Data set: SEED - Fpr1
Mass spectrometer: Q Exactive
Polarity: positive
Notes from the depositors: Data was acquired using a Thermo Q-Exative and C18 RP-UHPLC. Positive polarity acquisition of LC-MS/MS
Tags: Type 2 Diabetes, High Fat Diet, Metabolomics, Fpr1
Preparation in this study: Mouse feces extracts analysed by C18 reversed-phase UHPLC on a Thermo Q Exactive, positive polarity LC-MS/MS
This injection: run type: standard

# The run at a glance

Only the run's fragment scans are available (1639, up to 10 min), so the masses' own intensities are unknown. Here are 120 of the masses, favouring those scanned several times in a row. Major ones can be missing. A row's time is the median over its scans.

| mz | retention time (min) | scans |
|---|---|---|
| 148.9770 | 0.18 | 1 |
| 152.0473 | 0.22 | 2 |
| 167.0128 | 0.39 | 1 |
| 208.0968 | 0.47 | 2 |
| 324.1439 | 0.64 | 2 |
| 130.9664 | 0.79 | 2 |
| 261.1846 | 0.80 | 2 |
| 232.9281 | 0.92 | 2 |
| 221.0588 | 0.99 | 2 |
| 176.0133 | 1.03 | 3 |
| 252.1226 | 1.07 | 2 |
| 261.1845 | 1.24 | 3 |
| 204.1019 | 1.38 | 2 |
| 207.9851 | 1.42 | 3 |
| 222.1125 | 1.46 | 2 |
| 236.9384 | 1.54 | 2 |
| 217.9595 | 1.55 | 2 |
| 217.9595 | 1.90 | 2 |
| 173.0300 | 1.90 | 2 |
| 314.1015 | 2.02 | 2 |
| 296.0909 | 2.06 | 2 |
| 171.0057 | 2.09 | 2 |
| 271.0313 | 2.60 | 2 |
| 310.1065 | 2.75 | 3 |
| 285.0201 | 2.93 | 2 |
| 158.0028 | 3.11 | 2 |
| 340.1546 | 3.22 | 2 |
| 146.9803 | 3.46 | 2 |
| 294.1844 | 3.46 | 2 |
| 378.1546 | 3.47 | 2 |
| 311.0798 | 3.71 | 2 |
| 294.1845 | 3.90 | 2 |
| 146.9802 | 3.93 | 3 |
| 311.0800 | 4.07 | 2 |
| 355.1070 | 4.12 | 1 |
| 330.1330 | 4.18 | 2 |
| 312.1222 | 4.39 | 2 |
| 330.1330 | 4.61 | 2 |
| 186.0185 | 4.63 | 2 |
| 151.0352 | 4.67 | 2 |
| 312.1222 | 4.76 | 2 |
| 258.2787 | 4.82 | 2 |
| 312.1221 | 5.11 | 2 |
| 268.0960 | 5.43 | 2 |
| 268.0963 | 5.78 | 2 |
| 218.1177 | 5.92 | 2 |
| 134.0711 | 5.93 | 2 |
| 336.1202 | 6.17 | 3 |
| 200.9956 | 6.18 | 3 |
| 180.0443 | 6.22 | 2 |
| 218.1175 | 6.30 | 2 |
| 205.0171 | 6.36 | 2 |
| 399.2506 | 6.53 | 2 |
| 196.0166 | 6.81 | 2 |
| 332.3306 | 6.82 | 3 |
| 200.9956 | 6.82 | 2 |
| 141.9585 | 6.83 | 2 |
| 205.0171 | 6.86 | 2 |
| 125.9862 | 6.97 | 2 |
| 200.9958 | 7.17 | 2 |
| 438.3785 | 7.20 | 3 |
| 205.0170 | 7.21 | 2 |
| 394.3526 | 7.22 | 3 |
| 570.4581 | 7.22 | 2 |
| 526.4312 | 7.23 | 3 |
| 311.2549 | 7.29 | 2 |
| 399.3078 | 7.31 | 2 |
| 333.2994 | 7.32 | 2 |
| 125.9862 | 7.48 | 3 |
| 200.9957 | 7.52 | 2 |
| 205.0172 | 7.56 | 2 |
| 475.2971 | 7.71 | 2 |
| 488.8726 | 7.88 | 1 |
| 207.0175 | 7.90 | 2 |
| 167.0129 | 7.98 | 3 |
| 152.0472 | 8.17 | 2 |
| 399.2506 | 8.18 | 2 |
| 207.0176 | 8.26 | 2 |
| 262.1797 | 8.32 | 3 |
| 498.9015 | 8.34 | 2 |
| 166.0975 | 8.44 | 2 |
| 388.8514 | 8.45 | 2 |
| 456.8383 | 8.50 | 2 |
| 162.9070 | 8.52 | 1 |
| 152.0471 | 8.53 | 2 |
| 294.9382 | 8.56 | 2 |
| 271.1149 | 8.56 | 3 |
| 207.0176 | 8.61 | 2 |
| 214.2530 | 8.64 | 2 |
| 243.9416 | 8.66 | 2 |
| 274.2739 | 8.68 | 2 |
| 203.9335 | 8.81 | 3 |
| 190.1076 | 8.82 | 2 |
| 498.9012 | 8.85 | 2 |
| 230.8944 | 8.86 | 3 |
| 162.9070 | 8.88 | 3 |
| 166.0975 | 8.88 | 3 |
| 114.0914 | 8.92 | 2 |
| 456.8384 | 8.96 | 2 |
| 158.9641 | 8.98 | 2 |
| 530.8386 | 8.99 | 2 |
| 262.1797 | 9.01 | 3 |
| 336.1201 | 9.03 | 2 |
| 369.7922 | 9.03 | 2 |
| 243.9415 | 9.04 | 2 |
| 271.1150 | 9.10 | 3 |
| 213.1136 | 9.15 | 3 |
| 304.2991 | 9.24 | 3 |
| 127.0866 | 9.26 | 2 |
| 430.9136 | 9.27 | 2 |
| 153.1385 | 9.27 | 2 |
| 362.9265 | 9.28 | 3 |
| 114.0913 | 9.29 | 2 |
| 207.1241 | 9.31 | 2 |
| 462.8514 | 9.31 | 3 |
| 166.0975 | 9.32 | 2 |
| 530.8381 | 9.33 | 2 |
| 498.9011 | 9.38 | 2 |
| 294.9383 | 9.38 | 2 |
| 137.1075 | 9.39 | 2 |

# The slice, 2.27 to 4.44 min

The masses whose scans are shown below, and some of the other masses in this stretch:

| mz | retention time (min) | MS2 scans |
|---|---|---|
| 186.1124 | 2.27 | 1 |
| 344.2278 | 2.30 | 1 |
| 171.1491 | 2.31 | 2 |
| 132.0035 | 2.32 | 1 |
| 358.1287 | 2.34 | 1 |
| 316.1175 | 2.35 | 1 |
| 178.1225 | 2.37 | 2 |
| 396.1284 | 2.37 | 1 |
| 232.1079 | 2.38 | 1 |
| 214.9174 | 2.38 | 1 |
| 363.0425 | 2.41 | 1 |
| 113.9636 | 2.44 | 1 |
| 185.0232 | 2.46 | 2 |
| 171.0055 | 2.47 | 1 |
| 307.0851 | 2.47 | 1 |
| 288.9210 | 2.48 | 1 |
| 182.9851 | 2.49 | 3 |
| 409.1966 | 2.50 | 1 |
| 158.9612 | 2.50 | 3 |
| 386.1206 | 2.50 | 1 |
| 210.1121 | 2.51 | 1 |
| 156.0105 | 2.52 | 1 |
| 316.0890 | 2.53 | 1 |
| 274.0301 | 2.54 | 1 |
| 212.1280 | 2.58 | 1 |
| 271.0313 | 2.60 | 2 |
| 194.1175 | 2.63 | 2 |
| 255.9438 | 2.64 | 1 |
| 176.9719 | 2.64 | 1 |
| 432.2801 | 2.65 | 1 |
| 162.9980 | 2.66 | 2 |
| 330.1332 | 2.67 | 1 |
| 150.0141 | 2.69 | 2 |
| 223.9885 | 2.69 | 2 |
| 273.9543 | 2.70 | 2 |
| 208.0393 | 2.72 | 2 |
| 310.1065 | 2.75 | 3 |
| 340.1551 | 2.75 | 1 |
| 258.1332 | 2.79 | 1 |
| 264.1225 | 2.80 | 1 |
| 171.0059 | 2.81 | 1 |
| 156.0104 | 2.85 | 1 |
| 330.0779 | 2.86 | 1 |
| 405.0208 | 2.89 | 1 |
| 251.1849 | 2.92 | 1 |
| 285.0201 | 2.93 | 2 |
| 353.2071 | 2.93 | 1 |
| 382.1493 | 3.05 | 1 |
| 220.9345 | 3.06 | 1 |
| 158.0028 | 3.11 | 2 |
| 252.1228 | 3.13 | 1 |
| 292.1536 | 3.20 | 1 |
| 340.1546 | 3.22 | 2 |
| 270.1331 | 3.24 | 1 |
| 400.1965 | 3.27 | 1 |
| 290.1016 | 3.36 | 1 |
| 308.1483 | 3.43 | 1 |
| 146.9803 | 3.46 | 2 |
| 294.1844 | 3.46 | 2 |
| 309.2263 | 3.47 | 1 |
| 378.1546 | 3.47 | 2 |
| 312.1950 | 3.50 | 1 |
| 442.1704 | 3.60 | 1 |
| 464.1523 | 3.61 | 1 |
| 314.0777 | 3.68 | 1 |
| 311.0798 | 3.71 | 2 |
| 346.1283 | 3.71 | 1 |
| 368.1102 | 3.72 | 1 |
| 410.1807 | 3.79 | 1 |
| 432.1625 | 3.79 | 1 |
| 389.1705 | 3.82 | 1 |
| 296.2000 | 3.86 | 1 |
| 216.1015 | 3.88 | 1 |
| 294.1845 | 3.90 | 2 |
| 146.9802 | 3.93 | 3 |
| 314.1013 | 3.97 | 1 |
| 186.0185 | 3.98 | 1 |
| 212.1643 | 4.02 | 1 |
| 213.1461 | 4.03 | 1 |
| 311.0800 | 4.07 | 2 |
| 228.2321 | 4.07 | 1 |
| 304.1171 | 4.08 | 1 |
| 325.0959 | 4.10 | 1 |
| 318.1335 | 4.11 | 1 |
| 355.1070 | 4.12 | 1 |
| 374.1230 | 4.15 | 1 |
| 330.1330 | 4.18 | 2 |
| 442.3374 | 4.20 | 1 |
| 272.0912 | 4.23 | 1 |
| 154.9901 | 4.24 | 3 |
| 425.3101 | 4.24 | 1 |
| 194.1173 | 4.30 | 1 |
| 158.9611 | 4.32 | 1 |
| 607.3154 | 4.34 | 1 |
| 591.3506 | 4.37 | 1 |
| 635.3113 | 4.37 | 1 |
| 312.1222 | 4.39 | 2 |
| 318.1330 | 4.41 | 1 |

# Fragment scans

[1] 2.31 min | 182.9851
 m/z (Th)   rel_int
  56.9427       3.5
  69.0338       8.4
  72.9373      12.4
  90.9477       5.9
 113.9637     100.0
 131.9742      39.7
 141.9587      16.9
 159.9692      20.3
Reads as inorganic or metal-containing ion.

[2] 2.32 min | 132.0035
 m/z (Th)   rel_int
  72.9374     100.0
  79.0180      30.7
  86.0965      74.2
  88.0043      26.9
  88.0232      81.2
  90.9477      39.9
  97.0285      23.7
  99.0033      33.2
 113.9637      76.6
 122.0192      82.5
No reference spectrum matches. No confident formula.

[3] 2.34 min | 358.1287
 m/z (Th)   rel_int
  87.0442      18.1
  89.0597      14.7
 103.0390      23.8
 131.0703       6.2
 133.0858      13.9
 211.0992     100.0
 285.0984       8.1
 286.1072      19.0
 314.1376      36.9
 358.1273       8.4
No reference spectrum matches. Ranked ion formulas (unconfirmed): C19H20NO6+ 0.74. Top candidate: [M+H]+ of C19H19NO6. If C19H20NO6+: fragments: 314.1376 C18H20NO4+, 286.1072 C16H16NO4+, 133.0858 C6H13O3+, 131.0703 C6H11O3+, 103.0390 C4H7O3+, 89.0597 C4H9O2+, 87.0442 C4H7O2+. Mass differences fit CO2 to 314.1376.

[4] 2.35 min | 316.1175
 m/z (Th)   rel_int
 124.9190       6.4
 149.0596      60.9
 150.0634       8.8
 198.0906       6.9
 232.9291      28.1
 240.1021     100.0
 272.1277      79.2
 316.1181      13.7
Likely formula C17H17NO5 ([M+H]+, ion C17H18NO5+). This scan alone may not settle the call.
Peak formulas, by exact mass: 316.1181: C17H18NO5+ (precursor) | 272.1277: C16H18NO3+ (loss of CO2) | 240.1021: C15H14NO2+ (loss of C2H4O3) | 198.0906: C13H12NO+ | 149.0596: C9H9O2+

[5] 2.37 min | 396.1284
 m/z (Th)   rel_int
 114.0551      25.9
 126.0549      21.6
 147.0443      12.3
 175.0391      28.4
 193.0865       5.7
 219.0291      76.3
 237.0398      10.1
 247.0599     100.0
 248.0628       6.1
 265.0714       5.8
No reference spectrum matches. Ranked ion formulas (unconfirmed): C18H22NO9+ 0.62. If C18H22NO9+: peaks explained: 265.0714 C13H13O6+, 247.0599 C13H11O5+, 237.0398 C11H9O6+, 219.0291 C11H7O5+, 193.0865 C11H13O3+, 175.0391 C10H7O3+, 147.0443 C9H7O2+.

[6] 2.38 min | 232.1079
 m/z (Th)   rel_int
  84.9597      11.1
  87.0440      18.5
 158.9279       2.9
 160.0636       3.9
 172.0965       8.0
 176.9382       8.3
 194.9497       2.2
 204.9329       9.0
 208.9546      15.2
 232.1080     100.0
Reads as inorganic or metal-containing ion.

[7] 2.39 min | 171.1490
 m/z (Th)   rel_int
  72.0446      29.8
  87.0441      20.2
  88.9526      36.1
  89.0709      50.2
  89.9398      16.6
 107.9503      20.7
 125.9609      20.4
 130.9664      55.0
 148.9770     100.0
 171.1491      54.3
Tentative composition C9H19N2O+. Much of the strong signal is not assigned to this ion.

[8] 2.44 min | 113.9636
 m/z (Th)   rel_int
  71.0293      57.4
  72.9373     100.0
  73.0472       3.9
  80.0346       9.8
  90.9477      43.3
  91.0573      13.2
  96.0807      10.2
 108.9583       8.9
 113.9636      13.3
Likely iron adduct ion: FeC2H4NO+.

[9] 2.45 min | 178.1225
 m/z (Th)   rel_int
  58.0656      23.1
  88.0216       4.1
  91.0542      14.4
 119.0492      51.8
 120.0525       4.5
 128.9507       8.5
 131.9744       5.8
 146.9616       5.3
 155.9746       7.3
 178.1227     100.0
Likely formula C11H15NO ([M+H]+, ion C11H16NO+). This scan alone may not settle the call.
Peak formulas, by exact mass: 178.1227: C11H16NO+ (precursor) | 119.0492: C8H7O+ (loss of C3H9N) | 91.0542: C7H7+ (loss of C4H9NO) | 58.0656: C3H8N+

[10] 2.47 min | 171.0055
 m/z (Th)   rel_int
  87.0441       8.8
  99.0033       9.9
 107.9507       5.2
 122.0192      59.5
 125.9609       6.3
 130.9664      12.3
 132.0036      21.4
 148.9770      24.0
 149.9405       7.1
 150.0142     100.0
Tentative composition C8H4NaO3+. Another ion of the same compound would help confirm this. Much of the strong signal is not assigned to this ion.

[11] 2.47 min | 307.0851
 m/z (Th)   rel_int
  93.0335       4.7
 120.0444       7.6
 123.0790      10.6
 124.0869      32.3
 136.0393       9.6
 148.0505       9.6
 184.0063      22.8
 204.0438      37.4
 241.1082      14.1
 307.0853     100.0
[M+H]+ of C13H14N4O3S, probably Cc1cc(C)nc(NS(=O)(=O)c2ccc(NC=O)cc2)n1. Class: Benzene and substituted derivatives.
Peak formulas, by exact mass: 307.0853: C13H15N4O3S+ (precursor) | 241.1082: C13H13N4O+ (loss of H2O2S) | 204.0438: C6H10N3O3S+ | 184.0063: C7H6NO3S+ from *S(=O)(=O)c1ccc(NC=O)cc1 | 148.0505: C7H6N3O+ | 136.0393: C7H6NO2+ | 124.0869: C6H10N3+ from *Nc1nc(C)cc(C)n1 | 120.0444: C7H6NO+ from *c1ccc(NC=O)cc1 | 93.0335: C6H5O+
Chance of each structure for C13H14N4O3S [M+H]+: 0.73 Cc1cc(C)nc(NS(=O)(=O)c2ccc(NC=O)cc2)n1 | 0.27 other

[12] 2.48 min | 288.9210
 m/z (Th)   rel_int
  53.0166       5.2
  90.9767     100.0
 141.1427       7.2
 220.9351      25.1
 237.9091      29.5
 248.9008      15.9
Reads as inorganic or metal-containing ion.

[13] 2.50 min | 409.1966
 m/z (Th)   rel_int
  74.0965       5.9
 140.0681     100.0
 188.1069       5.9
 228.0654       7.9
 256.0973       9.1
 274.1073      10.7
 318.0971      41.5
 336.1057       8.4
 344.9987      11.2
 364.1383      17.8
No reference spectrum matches. No confident formula. Mass differences fit C2H7N to 364.1383.

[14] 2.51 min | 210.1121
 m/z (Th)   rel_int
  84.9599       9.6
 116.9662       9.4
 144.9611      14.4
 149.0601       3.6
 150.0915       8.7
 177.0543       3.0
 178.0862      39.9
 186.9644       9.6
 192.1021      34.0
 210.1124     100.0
Likely formula C11H15NO3 ([M+H]+, ion C11H16NO3+).
Peak formulas, by exact mass: 210.1124: C11H16NO3+ (precursor) | 192.1021: C11H14NO2+ (loss of H2O) | 178.0862: C10H12NO2+ (loss of CH4O) | 150.0915: C9H12NO+ (loss of C2H4O2) | 149.0601: C9H9O2+ (loss of C2H7NO)
Chance of each structure for C11H15NO3 [M+H]+: 0.05 5,8-dimethoxy-1,2,3,4-tetrahydroisoquinolin-4-ol, COc1ccc(OC)c2c1CNCC2O | 0.04 COC(=O)C1=CNCC2C(CO)=CCC12 | 0.04 COC(=O)C1=CNCC2C(CO)C=CC12 | 0.87 other

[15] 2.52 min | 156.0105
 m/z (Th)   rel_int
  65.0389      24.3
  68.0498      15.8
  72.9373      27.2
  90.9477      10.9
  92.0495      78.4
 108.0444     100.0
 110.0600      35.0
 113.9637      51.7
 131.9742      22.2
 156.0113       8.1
Likely formula C6H5NO2S ([M+H]+, ion C6H6NO2S+).
Peak formulas, by exact mass: 156.0113: C6H6NO2S+ (precursor) | 113.9637: C3NO2S+ (loss of C3H6) | 108.0444: C6H6NO+ (loss of OS) | 92.0495: C6H6N+ (loss of O2S) | 68.0498: C4H6N+ (loss of C2O2S) | 65.0389: C5H5+ (loss of CHNO2S)

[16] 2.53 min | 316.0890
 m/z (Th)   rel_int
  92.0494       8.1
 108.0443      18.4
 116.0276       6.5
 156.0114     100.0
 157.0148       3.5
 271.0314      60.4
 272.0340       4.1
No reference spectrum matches. No confident formula. Mass differences fit C2H7N to 271.0314.

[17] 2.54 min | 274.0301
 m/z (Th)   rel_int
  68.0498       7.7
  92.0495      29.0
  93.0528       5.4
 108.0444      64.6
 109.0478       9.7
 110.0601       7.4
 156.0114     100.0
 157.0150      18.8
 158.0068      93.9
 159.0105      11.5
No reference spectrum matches. No confident formula.

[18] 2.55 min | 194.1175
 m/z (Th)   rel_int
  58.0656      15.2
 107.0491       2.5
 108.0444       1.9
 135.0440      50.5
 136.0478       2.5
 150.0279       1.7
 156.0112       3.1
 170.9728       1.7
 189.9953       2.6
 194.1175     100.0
Tentatively (4-carboxyphenyl)methyl-trimethylazanium, C[N+](C)(C)Cc1ccc(C(=O)O)cc1 (C11H16NO2, [M]+).
Peak formulas, by exact mass: 194.1175: C11H16NO2+ (precursor) | 135.0440: C8H7O2+ (loss of C3H9N) | 107.0491: C7H7O+ (loss of C4H9NO) | 58.0656: C3H8N+
Chance of each structure for C11H16NO2 [M]+: 0.56 (4-carboxyphenyl)methyl-trimethylazanium, C[N+](C)(C)Cc1ccc(C(=O)O)cc1 | 0.06 (3-carboxyphenyl)methyl-trimethylazanium, C[N+](C)(C)Cc1cccc(C(=O)O)c1 | 0.38 other

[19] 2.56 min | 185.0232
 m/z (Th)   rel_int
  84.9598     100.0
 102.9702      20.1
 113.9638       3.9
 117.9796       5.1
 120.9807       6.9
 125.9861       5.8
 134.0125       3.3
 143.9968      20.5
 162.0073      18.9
Likely calcium adduct ion: CaC5H9N2O3+.

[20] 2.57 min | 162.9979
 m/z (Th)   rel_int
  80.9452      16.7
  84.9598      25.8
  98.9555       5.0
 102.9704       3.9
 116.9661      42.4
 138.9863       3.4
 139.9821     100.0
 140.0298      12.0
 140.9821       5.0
Reads as inorganic or metal-containing ion.

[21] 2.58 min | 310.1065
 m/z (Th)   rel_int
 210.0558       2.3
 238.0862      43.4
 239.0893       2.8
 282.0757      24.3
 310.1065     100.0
Tentative composition C18H16NO4+.
Peak formulas, by exact mass: 310.1065: C18H16NO4+ (precursor) | 282.0757: C16H12NO4+ (loss of C2H4) | 238.0862: C15H12NO2+ (loss of C3H4O2) | 210.0558: C13H8NO2+

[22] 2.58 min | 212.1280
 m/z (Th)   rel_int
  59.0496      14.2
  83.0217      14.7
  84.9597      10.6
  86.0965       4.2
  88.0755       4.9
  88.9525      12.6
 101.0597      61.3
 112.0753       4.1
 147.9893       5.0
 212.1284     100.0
Tentative composition C11H18NO3+.
Peak formulas, by exact mass: 212.1284: C11H18NO3+ (precursor) | 112.0753: C6H10NO+ | 101.0597: C5H9O2+ | 88.0755: C4H10NO+ | 86.0965: C5H12N+ | 59.0496: C3H7O+

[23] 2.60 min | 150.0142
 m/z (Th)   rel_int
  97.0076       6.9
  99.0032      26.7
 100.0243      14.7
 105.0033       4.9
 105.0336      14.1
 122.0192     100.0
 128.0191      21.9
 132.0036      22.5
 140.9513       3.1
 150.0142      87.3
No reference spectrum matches. No confident formula. Mass differences fit H2O to 132.0036, CO to 122.0192.

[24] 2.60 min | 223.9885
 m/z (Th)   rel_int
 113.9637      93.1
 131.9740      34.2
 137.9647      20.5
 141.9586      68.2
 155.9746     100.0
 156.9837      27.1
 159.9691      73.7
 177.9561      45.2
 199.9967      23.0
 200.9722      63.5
Reads as inorganic or metal-containing ion.

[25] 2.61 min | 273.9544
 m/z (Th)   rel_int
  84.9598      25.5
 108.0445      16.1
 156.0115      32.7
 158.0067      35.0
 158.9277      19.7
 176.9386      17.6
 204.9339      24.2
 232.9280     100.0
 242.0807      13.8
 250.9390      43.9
Reads as inorganic or metal-containing ion.

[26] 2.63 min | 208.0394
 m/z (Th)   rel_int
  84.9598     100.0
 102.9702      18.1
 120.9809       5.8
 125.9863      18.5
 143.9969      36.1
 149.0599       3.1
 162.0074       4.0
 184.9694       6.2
Likely calcium adduct ion: CaC7H10N3O2+.

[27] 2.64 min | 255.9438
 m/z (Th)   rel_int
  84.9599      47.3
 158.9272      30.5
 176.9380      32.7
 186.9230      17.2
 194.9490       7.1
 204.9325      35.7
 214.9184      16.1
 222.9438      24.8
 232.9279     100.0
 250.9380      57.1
Reads as inorganic or metal-containing ion.

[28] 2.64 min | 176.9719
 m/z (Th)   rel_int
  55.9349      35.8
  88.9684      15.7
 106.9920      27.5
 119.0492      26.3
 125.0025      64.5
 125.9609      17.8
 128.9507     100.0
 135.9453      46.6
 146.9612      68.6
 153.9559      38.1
Reads as inorganic or metal-containing ion.

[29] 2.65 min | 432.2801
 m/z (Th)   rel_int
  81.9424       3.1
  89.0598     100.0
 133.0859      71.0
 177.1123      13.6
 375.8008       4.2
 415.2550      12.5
[M+NH4]+ of C18H38O10, probably Nonaethylene glycol, OCCOCCOCCOCCOCCOCCOCCOCCOCCO. Class: Organooxygen compounds.
Peak formulas, by exact mass: 415.2550: C18H39O10+ (loss of NH3) | 177.1123: C8H17O4+ from *CCOCCOCCOCCO | 133.0859: C6H13O3+ from *CCOCCOCCO | 89.0598: C4H9O2+ from *CCOCCO
Chance of each structure for C18H38O10 [M+NH4]+: 0.87 Nonaethylene glycol, OCCOCCOCCOCCOCCOCCOCCOCCOCCO | 0.13 other

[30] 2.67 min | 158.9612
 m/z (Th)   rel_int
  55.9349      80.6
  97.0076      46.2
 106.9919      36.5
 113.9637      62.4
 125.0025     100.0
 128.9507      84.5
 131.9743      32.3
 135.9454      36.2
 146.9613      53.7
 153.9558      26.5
Reads as inorganic or metal-containing ion.

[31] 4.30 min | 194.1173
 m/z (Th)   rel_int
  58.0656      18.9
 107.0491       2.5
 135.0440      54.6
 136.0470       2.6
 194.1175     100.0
Tentatively (4-carboxyphenyl)methyl-trimethylazanium, C[N+](C)(C)Cc1ccc(C(=O)O)cc1 (C11H16NO2, [M]+).
Peak formulas, by exact mass: 194.1175: C11H16NO2+ (precursor) | 135.0440: C8H7O2+ (loss of C3H9N) | 107.0491: C7H7O+ (loss of C4H9NO) | 58.0656: C3H8N+
Chance of each structure for C11H16NO2 [M]+: 0.58 (4-carboxyphenyl)methyl-trimethylazanium, C[N+](C)(C)Cc1ccc(C(=O)O)cc1 | 0.06 (3-carboxyphenyl)methyl-trimethylazanium, C[N+](C)(C)Cc1cccc(C(=O)O)c1 | 0.36 other

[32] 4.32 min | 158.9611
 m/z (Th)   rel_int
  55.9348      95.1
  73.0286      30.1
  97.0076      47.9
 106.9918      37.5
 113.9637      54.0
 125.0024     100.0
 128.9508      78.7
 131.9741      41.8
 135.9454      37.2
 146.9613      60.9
Reads as inorganic or metal-containing ion.

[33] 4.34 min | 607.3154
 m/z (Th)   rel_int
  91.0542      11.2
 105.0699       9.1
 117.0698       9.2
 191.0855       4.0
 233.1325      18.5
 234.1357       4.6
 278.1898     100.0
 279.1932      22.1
Tentative composition C33H43N4O7+. This scan alone may not settle the call.
Peak formulas, by exact mass: 278.1898: C20H24N+ | 233.1325: C18H17+ | 117.0698: C9H9+ | 105.0699: C8H9+ | 91.0542: C7H7+

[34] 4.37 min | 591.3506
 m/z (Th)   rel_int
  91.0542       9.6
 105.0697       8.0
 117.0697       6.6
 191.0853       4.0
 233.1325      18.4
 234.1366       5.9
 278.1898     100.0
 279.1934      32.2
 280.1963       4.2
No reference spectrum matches. No confident formula.

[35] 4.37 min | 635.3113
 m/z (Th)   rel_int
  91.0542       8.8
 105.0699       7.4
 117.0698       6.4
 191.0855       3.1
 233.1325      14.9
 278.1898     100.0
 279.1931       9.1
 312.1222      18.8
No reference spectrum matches. No confident formula.

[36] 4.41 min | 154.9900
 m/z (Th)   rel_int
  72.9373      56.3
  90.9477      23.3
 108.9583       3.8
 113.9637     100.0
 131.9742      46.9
Reads as inorganic or metal-containing ion.

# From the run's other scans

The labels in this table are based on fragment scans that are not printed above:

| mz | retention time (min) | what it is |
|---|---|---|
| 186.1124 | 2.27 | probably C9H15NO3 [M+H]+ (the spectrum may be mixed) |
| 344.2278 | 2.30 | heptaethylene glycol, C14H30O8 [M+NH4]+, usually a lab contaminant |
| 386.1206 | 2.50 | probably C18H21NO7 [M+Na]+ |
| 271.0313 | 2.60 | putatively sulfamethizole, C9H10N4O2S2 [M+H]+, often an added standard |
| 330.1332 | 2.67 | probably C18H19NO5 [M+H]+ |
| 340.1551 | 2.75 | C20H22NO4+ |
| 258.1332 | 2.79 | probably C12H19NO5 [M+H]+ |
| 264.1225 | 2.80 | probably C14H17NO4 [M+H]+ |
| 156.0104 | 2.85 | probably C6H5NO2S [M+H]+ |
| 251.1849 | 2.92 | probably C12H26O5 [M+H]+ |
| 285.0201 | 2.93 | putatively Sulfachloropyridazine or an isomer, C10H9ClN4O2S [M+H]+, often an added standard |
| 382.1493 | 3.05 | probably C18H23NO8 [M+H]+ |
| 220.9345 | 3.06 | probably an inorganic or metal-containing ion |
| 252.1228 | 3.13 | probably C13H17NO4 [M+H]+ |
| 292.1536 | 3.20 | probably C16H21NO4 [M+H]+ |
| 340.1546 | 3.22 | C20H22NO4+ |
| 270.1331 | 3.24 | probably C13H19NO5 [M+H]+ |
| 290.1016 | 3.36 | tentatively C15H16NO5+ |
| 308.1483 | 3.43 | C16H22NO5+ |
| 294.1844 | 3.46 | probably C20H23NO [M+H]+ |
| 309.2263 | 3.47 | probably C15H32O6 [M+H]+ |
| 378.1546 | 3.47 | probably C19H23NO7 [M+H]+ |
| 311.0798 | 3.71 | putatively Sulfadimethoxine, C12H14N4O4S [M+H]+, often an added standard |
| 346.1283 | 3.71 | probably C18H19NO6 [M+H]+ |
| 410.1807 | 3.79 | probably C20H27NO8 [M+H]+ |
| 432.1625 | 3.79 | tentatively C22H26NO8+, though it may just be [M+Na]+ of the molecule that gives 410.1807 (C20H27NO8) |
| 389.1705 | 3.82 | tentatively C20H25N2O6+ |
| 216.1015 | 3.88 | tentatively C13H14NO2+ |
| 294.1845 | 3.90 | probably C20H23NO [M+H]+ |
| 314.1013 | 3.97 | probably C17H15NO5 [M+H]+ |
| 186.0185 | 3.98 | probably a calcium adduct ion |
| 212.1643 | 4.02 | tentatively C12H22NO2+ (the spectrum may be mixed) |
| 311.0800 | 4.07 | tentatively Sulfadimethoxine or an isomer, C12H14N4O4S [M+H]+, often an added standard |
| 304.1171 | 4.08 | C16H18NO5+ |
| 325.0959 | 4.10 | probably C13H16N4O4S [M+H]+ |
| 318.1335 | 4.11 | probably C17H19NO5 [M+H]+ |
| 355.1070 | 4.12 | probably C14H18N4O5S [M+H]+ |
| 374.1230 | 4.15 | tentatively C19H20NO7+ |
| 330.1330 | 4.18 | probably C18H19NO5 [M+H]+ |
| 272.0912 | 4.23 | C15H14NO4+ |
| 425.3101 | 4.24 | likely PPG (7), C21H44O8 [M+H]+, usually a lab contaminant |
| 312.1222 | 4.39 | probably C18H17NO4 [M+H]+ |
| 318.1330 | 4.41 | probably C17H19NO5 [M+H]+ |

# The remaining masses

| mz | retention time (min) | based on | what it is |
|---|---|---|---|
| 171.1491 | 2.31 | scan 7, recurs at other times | tentatively C9H19N2O+ (the spectrum may be mixed) (perhaps background, or a peak's tail) |
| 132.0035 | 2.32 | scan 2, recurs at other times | unknown (perhaps background, or a peak's tail) |
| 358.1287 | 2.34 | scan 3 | unknown |
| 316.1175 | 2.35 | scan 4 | probably C17H17NO5 [M+H]+ |
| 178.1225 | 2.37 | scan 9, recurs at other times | probably C11H15NO [M+H]+ (perhaps background, or a peak's tail) |
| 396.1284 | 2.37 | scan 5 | unknown |
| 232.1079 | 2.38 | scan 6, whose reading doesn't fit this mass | unknown |
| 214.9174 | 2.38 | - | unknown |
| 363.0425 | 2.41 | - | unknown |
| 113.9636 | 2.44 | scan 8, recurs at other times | probably an iron adduct ion (perhaps background, or a peak's tail) |
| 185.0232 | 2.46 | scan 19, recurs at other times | probably a calcium adduct ion (perhaps background, or a peak's tail) |
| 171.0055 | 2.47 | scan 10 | tentatively C8H4NaO3+ (the spectrum may be mixed) |
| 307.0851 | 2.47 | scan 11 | likely Cc1cc(C)nc(NS(=O)(=O)c2ccc(NC=O)cc2)n1, C13H14N4O3S [M+H]+ |
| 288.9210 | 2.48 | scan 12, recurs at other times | probably an inorganic or metal-containing ion (perhaps background, or a peak's tail) |
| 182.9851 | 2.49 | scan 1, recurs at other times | probably an inorganic or metal-containing ion (perhaps background, or a peak's tail) |
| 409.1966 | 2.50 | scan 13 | unknown |
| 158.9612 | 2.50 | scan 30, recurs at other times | probably an inorganic or metal-containing ion (perhaps background, or a peak's tail) |
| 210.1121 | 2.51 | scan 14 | probably C11H15NO3 [M+H]+ |
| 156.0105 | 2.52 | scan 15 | probably C6H5NO2S [M+H]+ |
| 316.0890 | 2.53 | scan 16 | unknown |
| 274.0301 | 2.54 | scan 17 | unknown |
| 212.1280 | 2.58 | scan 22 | tentatively C11H18NO3+ |
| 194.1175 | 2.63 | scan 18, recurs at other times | tentatively (4-carboxyphenyl)methyl-trimethylazanium, C11H16NO2 [M]+, usually a lab contaminant (perhaps background, or a peak's tail) |
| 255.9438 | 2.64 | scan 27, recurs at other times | probably an inorganic or metal-containing ion (perhaps background, or a peak's tail) |
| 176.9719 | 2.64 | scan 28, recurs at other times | probably an inorganic or metal-containing ion (perhaps background, or a peak's tail) |
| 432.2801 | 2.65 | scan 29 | likely Nonaethylene glycol, C18H38O10 [M+NH4]+, usually a lab contaminant |
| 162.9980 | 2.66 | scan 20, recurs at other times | probably an inorganic or metal-containing ion (perhaps background, or a peak's tail) |
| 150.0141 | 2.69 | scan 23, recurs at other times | unknown (perhaps background, or a peak's tail) |
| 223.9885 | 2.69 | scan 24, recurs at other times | probably an inorganic or metal-containing ion (perhaps background, or a peak's tail) |
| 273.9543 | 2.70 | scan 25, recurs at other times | probably an inorganic or metal-containing ion (perhaps background, or a peak's tail) |
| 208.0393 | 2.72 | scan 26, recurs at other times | probably a calcium adduct ion (perhaps background, or a peak's tail) |
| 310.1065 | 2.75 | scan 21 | tentatively C18H16NO4+ |
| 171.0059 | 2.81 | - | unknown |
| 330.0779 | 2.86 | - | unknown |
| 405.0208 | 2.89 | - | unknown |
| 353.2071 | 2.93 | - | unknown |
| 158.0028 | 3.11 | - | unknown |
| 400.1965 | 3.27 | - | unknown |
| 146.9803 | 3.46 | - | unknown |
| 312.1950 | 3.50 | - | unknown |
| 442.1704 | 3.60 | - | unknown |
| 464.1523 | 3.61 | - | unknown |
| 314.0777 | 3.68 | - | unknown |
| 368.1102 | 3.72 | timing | probably [M+Na]+ of the molecule that gives 346.1283 (C18H19NO6) |
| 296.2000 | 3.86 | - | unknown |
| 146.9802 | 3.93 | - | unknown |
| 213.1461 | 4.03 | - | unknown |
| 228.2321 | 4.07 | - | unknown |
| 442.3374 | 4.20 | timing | probably [M+NH4]+ of the molecule that gives 425.3101 (likely PPG (7)), usually a lab contaminant |
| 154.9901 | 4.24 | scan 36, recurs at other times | probably an inorganic or metal-containing ion (perhaps background, or a peak's tail) |
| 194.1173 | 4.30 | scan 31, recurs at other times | tentatively (4-carboxyphenyl)methyl-trimethylazanium, C11H16NO2 [M]+, usually a lab contaminant (perhaps background, or a peak's tail) |
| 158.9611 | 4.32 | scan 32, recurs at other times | probably an inorganic or metal-containing ion (perhaps background, or a peak's tail) |
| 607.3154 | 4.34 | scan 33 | tentatively C33H43N4O7+ |
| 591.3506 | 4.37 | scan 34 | unknown |
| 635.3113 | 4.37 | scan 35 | unknown |

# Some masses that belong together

- At 3.71 min, 2 masses probably come from one molecule, C18H19NO6: 346.1283 [M+H]+ and 368.1102 [M+Na]+.
- At 4.24 min, 2 masses probably come from one molecule, likely PPG (7) (C21H44O8), usually a lab contaminant: 425.3101 [M+H]+ and 442.3374 [M+NH4]+.